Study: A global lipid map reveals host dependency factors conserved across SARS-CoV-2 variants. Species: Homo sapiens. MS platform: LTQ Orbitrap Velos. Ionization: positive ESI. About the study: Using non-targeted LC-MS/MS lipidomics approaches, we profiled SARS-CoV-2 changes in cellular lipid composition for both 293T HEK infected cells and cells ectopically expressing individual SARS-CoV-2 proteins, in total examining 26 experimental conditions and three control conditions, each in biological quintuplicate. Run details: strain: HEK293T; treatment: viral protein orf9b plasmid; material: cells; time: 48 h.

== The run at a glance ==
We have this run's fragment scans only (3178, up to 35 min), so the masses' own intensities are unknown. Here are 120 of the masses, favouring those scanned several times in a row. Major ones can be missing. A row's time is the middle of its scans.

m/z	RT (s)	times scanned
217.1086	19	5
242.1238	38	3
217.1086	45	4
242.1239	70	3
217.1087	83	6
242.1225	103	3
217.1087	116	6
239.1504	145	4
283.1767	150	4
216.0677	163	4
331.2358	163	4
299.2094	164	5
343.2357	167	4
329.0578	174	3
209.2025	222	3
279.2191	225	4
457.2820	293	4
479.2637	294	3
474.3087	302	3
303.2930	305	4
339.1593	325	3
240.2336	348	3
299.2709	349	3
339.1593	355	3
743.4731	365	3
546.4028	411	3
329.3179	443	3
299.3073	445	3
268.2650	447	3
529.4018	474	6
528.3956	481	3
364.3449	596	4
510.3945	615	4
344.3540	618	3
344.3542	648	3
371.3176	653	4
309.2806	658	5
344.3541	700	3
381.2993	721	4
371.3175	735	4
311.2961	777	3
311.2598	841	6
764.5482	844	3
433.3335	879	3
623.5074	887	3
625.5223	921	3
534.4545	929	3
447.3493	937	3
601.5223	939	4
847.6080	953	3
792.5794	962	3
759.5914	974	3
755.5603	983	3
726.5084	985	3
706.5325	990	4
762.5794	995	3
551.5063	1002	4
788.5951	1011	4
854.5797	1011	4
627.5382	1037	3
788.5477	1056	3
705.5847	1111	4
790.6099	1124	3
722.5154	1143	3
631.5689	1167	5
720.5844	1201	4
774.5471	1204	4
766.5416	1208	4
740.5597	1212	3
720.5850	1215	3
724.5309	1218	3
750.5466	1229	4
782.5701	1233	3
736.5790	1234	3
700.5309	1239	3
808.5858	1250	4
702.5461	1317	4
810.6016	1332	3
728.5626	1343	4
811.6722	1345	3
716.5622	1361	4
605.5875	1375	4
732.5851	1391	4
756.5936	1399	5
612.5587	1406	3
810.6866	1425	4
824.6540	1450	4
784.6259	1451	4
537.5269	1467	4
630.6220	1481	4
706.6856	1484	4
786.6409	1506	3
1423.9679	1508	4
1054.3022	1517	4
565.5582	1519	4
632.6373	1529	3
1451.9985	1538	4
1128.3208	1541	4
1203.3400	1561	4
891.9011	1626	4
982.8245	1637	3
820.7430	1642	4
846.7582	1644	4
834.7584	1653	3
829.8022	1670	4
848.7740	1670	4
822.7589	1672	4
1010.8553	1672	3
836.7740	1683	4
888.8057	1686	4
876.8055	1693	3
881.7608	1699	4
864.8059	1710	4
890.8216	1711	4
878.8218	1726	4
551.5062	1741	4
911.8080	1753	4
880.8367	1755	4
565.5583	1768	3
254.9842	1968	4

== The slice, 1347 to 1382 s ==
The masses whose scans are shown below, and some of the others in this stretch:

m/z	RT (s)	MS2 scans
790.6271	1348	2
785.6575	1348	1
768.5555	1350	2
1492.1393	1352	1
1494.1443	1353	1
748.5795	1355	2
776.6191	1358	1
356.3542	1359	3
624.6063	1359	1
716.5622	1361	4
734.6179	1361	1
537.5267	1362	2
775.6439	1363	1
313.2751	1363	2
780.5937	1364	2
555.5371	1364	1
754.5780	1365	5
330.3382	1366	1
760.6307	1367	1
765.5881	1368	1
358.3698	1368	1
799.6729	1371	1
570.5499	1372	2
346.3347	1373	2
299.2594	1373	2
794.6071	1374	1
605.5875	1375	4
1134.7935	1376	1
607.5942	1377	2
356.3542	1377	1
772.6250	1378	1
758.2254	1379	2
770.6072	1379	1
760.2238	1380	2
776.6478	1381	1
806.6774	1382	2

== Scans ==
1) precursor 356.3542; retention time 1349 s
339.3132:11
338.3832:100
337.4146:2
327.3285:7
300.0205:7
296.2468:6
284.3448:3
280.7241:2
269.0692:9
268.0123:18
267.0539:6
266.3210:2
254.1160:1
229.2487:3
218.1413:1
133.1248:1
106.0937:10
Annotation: Ion formula C22H46NO2+; adduct and structure open. Some main peaks are unassigned, so the spectrum may be mixed.

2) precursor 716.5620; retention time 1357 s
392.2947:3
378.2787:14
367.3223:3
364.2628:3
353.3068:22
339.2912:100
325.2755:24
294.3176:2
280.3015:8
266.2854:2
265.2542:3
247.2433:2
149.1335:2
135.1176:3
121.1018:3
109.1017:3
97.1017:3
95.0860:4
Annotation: C40H79NO7P+; most likely C40H78NO7P as [M+H]+. No structure assigned. Likely class: Glycerophospholipids.
Assigned peaks:
  m/z 378.2787 C19H41NO4P+
  m/z 353.3068 C22H41O3+
  m/z 339.2912 C21H39O3+
  m/z 325.2755 C20H37O3+
  m/z 280.3015 C19H38N+

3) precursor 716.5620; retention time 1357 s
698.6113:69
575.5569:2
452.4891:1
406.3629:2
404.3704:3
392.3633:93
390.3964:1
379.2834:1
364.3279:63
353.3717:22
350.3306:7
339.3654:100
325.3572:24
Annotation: Tentative composition C40H79NO7P+. A better scan would help confirm this.

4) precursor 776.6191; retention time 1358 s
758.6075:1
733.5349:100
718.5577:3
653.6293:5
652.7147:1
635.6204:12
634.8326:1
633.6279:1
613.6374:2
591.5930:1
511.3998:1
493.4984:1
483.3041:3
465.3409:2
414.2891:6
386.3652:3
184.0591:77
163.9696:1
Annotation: Tentative composition C43H87NO8P+. A better scan would help confirm this. Some main peaks are unassigned, so the spectrum may be mixed.

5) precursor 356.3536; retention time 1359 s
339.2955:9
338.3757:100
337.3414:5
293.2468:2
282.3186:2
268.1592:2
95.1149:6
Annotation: Tentative composition C22H46NO2+. Some main peaks are unassigned, so the spectrum may be mixed.

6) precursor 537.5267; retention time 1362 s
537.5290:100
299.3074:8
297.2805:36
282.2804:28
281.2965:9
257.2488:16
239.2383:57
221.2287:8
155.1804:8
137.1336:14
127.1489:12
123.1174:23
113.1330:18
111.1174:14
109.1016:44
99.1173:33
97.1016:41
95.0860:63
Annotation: Ranked ion formulas (unconfirmed): C35H69O3+ 0.78. If right, neutral C35H68O3, [M+H]+. Assuming C35H69O3+: assigned product ions: 297.2805 C19H37O2+, 257.2488 C16H33O2+, 239.2383 C16H31O+, 155.1804 C11H23+, 137.1336 C10H17+, 127.1489 C9H19+, 123.1174 C9H15+, 113.1330 C8H17+, 111.1174 C8H15+, 109.1016 C8H13+, 99.1173 C7H15+, 97.1016 C7H13+, 95.0860 C7H11+. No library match.

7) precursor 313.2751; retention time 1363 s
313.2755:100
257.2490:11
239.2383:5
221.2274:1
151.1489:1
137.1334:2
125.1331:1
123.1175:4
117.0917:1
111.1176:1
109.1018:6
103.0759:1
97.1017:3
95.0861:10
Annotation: Ion formula C19H37O3+; adduct and structure open. Likely class: Glycerolipids.
Assigned peaks:
  m/z 313.2755 C19H37O3+ precursor
  m/z 257.2490 C16H33O2+ (loss of C3H4O)
  m/z 239.2383 C16H31O+ (loss of C3H6O2)
  m/z 221.2274 C16H29+ (loss of C3H8O3)
  m/z 151.1489 C11H19+ (loss of C8H18O3)
  m/z 137.1334 C10H17+ (loss of C9H20O3)
  m/z 125.1331 C9H17+ (loss of C10H20O3)
  m/z 123.1175 C9H15+ (loss of C10H22O3)
  m/z 117.0917 C6H13O2+ (loss of C13H24O)
  m/z 111.1176 C8H15+
  m/z 109.1018 C8H13+
  m/z 103.0759 C5H11O2+
  m/z 97.1017 C7H13+
  m/z 95.0861 C7H11+

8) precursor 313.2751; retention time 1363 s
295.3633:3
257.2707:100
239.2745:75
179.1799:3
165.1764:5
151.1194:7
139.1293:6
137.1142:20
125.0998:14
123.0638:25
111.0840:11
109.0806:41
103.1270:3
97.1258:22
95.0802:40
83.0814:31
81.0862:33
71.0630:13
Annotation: Tentative composition C19H37O3+. Some main peaks are unassigned, so the spectrum may be mixed.

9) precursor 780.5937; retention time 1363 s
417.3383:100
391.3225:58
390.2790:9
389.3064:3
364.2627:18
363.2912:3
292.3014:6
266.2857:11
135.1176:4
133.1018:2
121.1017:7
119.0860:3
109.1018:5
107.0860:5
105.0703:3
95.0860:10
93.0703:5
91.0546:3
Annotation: Ion formula C45H83NO7P+; adduct and structure open.
Assigned peaks:
  m/z 417.3383 C27H45O3+
  m/z 391.3225 C25H43O3+
  m/z 390.2790 C20H41NO4P+
  m/z 364.2627 C18H39NO4P+
  m/z 292.3014 C20H38N+
  m/z 266.2857 C18H36N+
  m/z 135.1176 C10H15+
  m/z 121.1017 C9H13+
  m/z 109.1018 C8H13+
  m/z 107.0860 C8H11+
  m/z 95.0860 C7H11+
  m/z 93.0703 C7H9+

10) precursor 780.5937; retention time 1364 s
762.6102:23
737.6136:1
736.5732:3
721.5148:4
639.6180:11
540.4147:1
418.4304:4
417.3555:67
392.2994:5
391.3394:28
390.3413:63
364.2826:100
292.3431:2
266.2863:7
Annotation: Tentative composition C45H83NO7P+.

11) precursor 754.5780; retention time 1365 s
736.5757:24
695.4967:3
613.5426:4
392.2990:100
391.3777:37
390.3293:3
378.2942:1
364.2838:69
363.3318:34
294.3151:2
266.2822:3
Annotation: Tentative composition C43H81NO7P+.

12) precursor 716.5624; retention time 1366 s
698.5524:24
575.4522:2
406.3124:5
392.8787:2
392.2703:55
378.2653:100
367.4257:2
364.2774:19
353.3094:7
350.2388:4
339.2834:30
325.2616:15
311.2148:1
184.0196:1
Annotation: Tentative composition C40H79NO7P+.
Assigned peaks:
  m/z 698.5524 C40H77NO6P+ (loss of H2O)
  m/z 378.2653 C22H36NO4+

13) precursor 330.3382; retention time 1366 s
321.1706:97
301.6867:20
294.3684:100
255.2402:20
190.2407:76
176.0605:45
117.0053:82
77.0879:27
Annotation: Tentative composition C20H44NO2+. Some main peaks are unassigned, so the spectrum may be mixed.

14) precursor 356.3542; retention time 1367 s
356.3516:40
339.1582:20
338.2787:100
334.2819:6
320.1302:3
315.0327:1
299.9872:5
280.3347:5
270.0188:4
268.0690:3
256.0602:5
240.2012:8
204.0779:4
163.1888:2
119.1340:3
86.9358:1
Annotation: Tentative composition C22H46NO2+. Some main peaks are unassigned, so the spectrum may be mixed.

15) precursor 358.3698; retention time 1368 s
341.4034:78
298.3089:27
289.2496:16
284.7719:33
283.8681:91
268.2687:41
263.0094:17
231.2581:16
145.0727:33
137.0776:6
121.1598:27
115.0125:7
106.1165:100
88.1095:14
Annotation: Tentative composition C22H48NO2+.

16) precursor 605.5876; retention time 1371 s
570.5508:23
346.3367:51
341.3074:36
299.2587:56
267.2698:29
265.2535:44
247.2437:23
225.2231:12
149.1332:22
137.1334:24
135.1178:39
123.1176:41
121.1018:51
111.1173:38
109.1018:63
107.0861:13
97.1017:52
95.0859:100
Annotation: Likely inorganic or metal-containing ion. A better scan would help confirm this.

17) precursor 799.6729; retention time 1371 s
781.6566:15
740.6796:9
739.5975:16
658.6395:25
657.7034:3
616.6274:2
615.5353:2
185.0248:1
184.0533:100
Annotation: C46H92N2O6P+; most likely C46H91N2O6P as [M+H]+. No structure assigned. A better scan would help confirm this.

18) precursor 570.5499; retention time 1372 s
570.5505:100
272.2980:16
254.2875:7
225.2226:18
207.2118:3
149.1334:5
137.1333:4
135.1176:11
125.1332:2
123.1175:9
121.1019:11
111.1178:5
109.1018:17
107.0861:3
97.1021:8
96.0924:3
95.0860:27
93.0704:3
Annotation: Tentative composition C35H72NO4+. A better scan would help confirm this.
Assigned peaks:
  m/z 570.5505 C35H72NO4+ precursor
  m/z 225.2226 C15H29O+
  m/z 207.2118 C15H27+
  m/z 149.1334 C11H17+
  m/z 137.1333 C10H17+
  m/z 135.1176 C10H15+
  m/z 125.1332 C9H17+
  m/z 123.1175 C9H15+
  m/z 121.1019 C9H13+
  m/z 111.1178 C8H15+
  m/z 109.1018 C8H13+
  m/z 107.0861 C8H11+
  m/z 97.1021 C7H13+
  m/z 95.0860 C7H11+
  m/z 93.0704 C7H9+

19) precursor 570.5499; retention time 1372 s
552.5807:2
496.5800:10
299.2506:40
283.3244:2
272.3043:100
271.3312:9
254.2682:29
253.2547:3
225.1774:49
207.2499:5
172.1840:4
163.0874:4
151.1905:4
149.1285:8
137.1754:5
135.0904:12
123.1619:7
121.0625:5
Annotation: Tentative composition C35H72NO4+. A better scan would help confirm this. Some main peaks are unassigned, so the spectrum may be mixed.

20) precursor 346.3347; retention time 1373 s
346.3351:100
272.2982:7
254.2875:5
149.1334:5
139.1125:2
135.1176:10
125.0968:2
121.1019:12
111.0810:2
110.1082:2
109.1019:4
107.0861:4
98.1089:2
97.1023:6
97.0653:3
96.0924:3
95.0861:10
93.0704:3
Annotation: Small ions: 139.1125 C9H15O+, 135.1176 C10H15+, 125.0968 C8H13O+, 121.1019 C9H13+, 111.0810 C7H11O+, 109.1019 C8H13+, 107.0861 C8H11+, 97.1023 C7H13+, 97.0653 C6H9O+, 95.0861 C7H11+, 93.0704 C7H9+. No formula scored well. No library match.

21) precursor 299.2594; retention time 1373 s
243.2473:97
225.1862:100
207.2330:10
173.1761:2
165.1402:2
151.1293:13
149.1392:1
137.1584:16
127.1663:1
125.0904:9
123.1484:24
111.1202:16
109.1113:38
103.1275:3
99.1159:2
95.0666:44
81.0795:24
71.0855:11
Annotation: Tentative composition C18H35O3+. Some main peaks are unassigned, so the spectrum may be mixed.

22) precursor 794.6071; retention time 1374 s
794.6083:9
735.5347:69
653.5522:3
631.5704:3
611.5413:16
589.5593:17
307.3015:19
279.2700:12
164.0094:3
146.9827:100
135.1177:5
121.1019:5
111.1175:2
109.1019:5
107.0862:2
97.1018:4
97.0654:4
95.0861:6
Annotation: A weak lead: PC O-36:2, C44H86NO7P, [M+Na]+.
Assigned peaks:
  m/z 794.6083 C44H86NNaO7P+ precursor
  m/z 735.5347 C41H77NaO7P+ (loss of C3H9N)
  m/z 589.5593 C39H73O3+
  m/z 307.3015 C21H39O+
  m/z 279.2700 C19H35O+
  m/z 146.9827 C2H5NaO4P+
  m/z 135.1177 C10H15+
  m/z 121.1019 C9H13+
  m/z 109.1019 C8H13+
  m/z 97.0654 C6H9O+
  m/z 95.0861 C7H11+

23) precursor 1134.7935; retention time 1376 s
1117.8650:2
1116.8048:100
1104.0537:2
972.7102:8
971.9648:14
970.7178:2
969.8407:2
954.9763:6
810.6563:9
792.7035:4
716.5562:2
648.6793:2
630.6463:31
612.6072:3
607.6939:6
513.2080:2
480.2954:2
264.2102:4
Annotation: Tentative composition C60H112NO18+. A better scan would help confirm this.

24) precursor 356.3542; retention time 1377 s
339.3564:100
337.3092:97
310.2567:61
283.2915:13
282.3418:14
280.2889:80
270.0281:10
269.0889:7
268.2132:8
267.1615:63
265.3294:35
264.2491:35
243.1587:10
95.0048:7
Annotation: Ion formula C22H46NO2+; adduct and structure open. Some main peaks are unassigned, so the spectrum may be mixed.

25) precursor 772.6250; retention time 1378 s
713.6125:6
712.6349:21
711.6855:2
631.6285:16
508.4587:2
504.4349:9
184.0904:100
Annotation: Appears at about the same time as scan 22, and the two masses fit one molecule, C44H86NO7P, as [M+Na]+ there and [M+H]+ here. That would make the ion C44H87NO7P+.

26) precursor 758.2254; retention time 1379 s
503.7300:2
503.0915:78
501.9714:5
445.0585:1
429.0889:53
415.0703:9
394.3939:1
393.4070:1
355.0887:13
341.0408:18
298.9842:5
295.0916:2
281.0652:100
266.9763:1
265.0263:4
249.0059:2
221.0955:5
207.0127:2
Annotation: Likely siloxane background ion.

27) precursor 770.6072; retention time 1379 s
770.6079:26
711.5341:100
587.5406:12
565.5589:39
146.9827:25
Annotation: C42H86NNaO7P+; most likely C42H86NO7P as [M+Na]+. No structure assigned.
Assigned peaks:
  m/z 770.6079 C42H86NNaO7P+ precursor
  m/z 711.5341 C39H77NaO7P+ (loss of C3H9N)
  m/z 587.5406 C37H72NaO3+ (loss of C5H14NO4P)
  m/z 565.5589 C37H73O3+
  m/z 146.9827 C2H5NaO4P+

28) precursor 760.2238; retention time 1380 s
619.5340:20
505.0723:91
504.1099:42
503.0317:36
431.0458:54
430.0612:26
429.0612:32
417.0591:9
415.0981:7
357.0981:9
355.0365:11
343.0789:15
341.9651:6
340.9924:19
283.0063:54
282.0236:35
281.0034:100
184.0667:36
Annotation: Likely siloxane background ion. A better scan would help confirm this.

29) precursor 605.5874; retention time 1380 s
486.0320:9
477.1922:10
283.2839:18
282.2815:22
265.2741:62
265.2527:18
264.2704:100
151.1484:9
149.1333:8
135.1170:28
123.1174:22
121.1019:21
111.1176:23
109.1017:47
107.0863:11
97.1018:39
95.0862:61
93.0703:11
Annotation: Small ions: 149.1333 C11H17+, 123.1174 C9H15+, 121.1019 C9H13+, 111.1176 C8H15+, 109.1017 C8H13+, 107.0863 C8H11+, 97.1018 C7H13+, 95.0862 C7H11+, 93.0703 C7H9+. No formula scored well. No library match.

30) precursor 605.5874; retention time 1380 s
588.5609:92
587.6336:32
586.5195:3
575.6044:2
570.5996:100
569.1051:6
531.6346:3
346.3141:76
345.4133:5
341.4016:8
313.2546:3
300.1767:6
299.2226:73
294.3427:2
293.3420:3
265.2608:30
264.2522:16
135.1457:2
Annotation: Likely inorganic or metal-containing ion. A better scan would help confirm this.

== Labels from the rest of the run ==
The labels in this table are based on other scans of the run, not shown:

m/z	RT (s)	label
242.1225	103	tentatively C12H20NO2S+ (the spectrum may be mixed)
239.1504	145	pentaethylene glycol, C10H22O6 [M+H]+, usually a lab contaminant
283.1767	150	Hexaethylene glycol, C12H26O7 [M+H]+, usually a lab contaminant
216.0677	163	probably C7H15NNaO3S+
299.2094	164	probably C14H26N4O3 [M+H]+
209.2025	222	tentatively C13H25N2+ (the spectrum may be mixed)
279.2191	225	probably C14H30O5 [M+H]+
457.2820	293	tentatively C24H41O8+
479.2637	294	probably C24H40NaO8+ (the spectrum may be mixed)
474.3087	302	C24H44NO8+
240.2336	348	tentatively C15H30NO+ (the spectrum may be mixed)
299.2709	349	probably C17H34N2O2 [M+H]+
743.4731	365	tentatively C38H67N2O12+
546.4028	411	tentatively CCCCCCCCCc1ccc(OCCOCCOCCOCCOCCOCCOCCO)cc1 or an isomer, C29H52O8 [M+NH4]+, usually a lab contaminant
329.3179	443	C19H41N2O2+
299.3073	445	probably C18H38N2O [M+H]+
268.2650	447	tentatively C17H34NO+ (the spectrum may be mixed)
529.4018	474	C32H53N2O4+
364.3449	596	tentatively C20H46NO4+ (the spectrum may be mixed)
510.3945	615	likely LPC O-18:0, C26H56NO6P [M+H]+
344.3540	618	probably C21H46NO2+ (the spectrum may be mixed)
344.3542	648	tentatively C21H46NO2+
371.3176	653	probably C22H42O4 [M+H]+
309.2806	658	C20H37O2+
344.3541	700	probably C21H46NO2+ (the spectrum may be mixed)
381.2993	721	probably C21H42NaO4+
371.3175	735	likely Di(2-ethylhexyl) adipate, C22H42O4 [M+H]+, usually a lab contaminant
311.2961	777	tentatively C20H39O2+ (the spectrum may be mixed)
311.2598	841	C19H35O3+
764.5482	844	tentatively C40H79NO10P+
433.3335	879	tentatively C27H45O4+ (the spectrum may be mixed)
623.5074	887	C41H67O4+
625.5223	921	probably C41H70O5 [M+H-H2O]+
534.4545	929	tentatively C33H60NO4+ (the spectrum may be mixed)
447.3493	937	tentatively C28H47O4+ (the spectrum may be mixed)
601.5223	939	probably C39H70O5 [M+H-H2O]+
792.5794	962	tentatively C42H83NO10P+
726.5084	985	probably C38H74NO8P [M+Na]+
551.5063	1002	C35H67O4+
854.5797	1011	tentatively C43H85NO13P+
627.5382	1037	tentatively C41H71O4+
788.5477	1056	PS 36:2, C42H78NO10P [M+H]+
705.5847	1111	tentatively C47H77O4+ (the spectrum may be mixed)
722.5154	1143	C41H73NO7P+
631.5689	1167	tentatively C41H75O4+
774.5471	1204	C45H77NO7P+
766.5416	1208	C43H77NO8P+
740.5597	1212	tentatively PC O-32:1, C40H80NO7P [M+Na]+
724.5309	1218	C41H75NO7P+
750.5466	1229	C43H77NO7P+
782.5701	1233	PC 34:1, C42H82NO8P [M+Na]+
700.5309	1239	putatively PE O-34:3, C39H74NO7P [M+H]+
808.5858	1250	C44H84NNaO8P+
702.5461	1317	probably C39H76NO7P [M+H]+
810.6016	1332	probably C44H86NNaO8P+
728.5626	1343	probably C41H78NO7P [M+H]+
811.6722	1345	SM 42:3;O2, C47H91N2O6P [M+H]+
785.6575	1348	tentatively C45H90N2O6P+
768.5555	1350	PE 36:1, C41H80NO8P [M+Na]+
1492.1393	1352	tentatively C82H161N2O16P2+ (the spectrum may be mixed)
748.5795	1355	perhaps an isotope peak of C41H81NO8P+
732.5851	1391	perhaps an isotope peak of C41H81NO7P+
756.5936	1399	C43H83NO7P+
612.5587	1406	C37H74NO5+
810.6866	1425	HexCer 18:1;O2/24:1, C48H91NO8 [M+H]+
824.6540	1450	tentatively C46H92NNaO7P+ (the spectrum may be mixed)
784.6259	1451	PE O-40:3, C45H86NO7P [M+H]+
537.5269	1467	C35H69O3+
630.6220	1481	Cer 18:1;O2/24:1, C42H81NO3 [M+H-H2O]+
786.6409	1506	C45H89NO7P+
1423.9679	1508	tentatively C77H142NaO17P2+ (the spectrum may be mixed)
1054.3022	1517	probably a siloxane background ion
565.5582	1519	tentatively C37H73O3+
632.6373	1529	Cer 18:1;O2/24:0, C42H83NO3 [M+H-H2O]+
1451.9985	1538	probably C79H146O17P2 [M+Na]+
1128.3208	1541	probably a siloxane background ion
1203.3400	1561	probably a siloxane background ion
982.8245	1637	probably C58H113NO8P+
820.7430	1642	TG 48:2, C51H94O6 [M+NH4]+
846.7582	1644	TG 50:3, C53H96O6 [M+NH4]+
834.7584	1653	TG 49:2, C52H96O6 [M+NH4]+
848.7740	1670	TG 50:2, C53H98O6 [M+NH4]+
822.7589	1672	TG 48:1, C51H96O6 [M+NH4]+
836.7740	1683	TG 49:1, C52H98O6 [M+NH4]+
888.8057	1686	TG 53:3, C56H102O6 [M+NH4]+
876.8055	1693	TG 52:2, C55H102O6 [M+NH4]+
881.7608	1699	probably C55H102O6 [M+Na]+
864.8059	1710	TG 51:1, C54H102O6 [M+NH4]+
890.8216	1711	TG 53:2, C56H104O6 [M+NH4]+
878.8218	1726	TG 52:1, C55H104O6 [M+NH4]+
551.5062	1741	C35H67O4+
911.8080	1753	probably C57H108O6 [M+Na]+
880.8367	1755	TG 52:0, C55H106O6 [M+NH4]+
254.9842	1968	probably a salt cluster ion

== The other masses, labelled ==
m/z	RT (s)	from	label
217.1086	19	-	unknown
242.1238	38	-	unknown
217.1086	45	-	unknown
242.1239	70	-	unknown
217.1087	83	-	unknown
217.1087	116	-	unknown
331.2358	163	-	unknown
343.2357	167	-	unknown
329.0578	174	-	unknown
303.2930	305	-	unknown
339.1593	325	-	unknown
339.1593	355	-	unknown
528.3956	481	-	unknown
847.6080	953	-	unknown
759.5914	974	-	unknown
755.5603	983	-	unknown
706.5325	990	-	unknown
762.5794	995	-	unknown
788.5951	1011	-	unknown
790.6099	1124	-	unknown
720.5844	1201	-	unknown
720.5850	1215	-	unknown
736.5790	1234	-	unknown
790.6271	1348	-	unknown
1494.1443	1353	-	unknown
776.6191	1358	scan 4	tentatively C43H87NO8P+ (the spectrum may be mixed)
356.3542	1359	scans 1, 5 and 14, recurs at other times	probably C22H46NO2+ (the spectrum may be mixed) (perhaps background, or a peak's tail)
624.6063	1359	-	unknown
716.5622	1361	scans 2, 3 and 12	probably C40H78NO7P [M+H]+
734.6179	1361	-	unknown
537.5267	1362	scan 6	unknown
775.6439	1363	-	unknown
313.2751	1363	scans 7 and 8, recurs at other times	C19H37O3+ (perhaps background, or a peak's tail)
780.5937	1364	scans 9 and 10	C45H83NO7P+
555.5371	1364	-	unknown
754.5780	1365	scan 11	tentatively C43H81NO7P+
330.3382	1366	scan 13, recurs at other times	tentatively C20H44NO2+ (the spectrum may be mixed) (perhaps background, or a peak's tail)
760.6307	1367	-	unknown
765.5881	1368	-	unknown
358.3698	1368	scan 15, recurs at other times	tentatively C22H48NO2+ (perhaps background, or a peak's tail)
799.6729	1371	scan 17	probably C46H91N2O6P [M+H]+
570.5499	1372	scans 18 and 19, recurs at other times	tentatively C35H72NO4+ (perhaps background, or a peak's tail)
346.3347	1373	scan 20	unknown
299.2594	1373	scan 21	tentatively C18H35O3+ (the spectrum may be mixed)
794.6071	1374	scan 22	tentatively PC O-36:2, C44H86NO7P [M+Na]+
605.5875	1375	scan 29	unknown
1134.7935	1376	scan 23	tentatively C60H112NO18+
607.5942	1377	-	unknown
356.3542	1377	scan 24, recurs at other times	probably C22H46NO2+ (the spectrum may be mixed) (perhaps background, or a peak's tail)
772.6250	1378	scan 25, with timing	probably [M+H]+ of the molecule that gives 794.6071 (tentatively PC O-36:2)
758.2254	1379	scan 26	probably a siloxane background ion
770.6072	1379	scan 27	probably C42H86NO7P [M+Na]+
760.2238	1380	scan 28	probably a siloxane background ion
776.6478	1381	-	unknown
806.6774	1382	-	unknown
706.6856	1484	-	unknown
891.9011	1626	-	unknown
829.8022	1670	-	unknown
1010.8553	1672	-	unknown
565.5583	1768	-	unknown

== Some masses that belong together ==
- At 1374 s, 2 masses probably come from one molecule, tentatively PC O-36:2 (C44H86NO7P): 794.6071 [M+Na]+ and 772.6250 [M+H]+.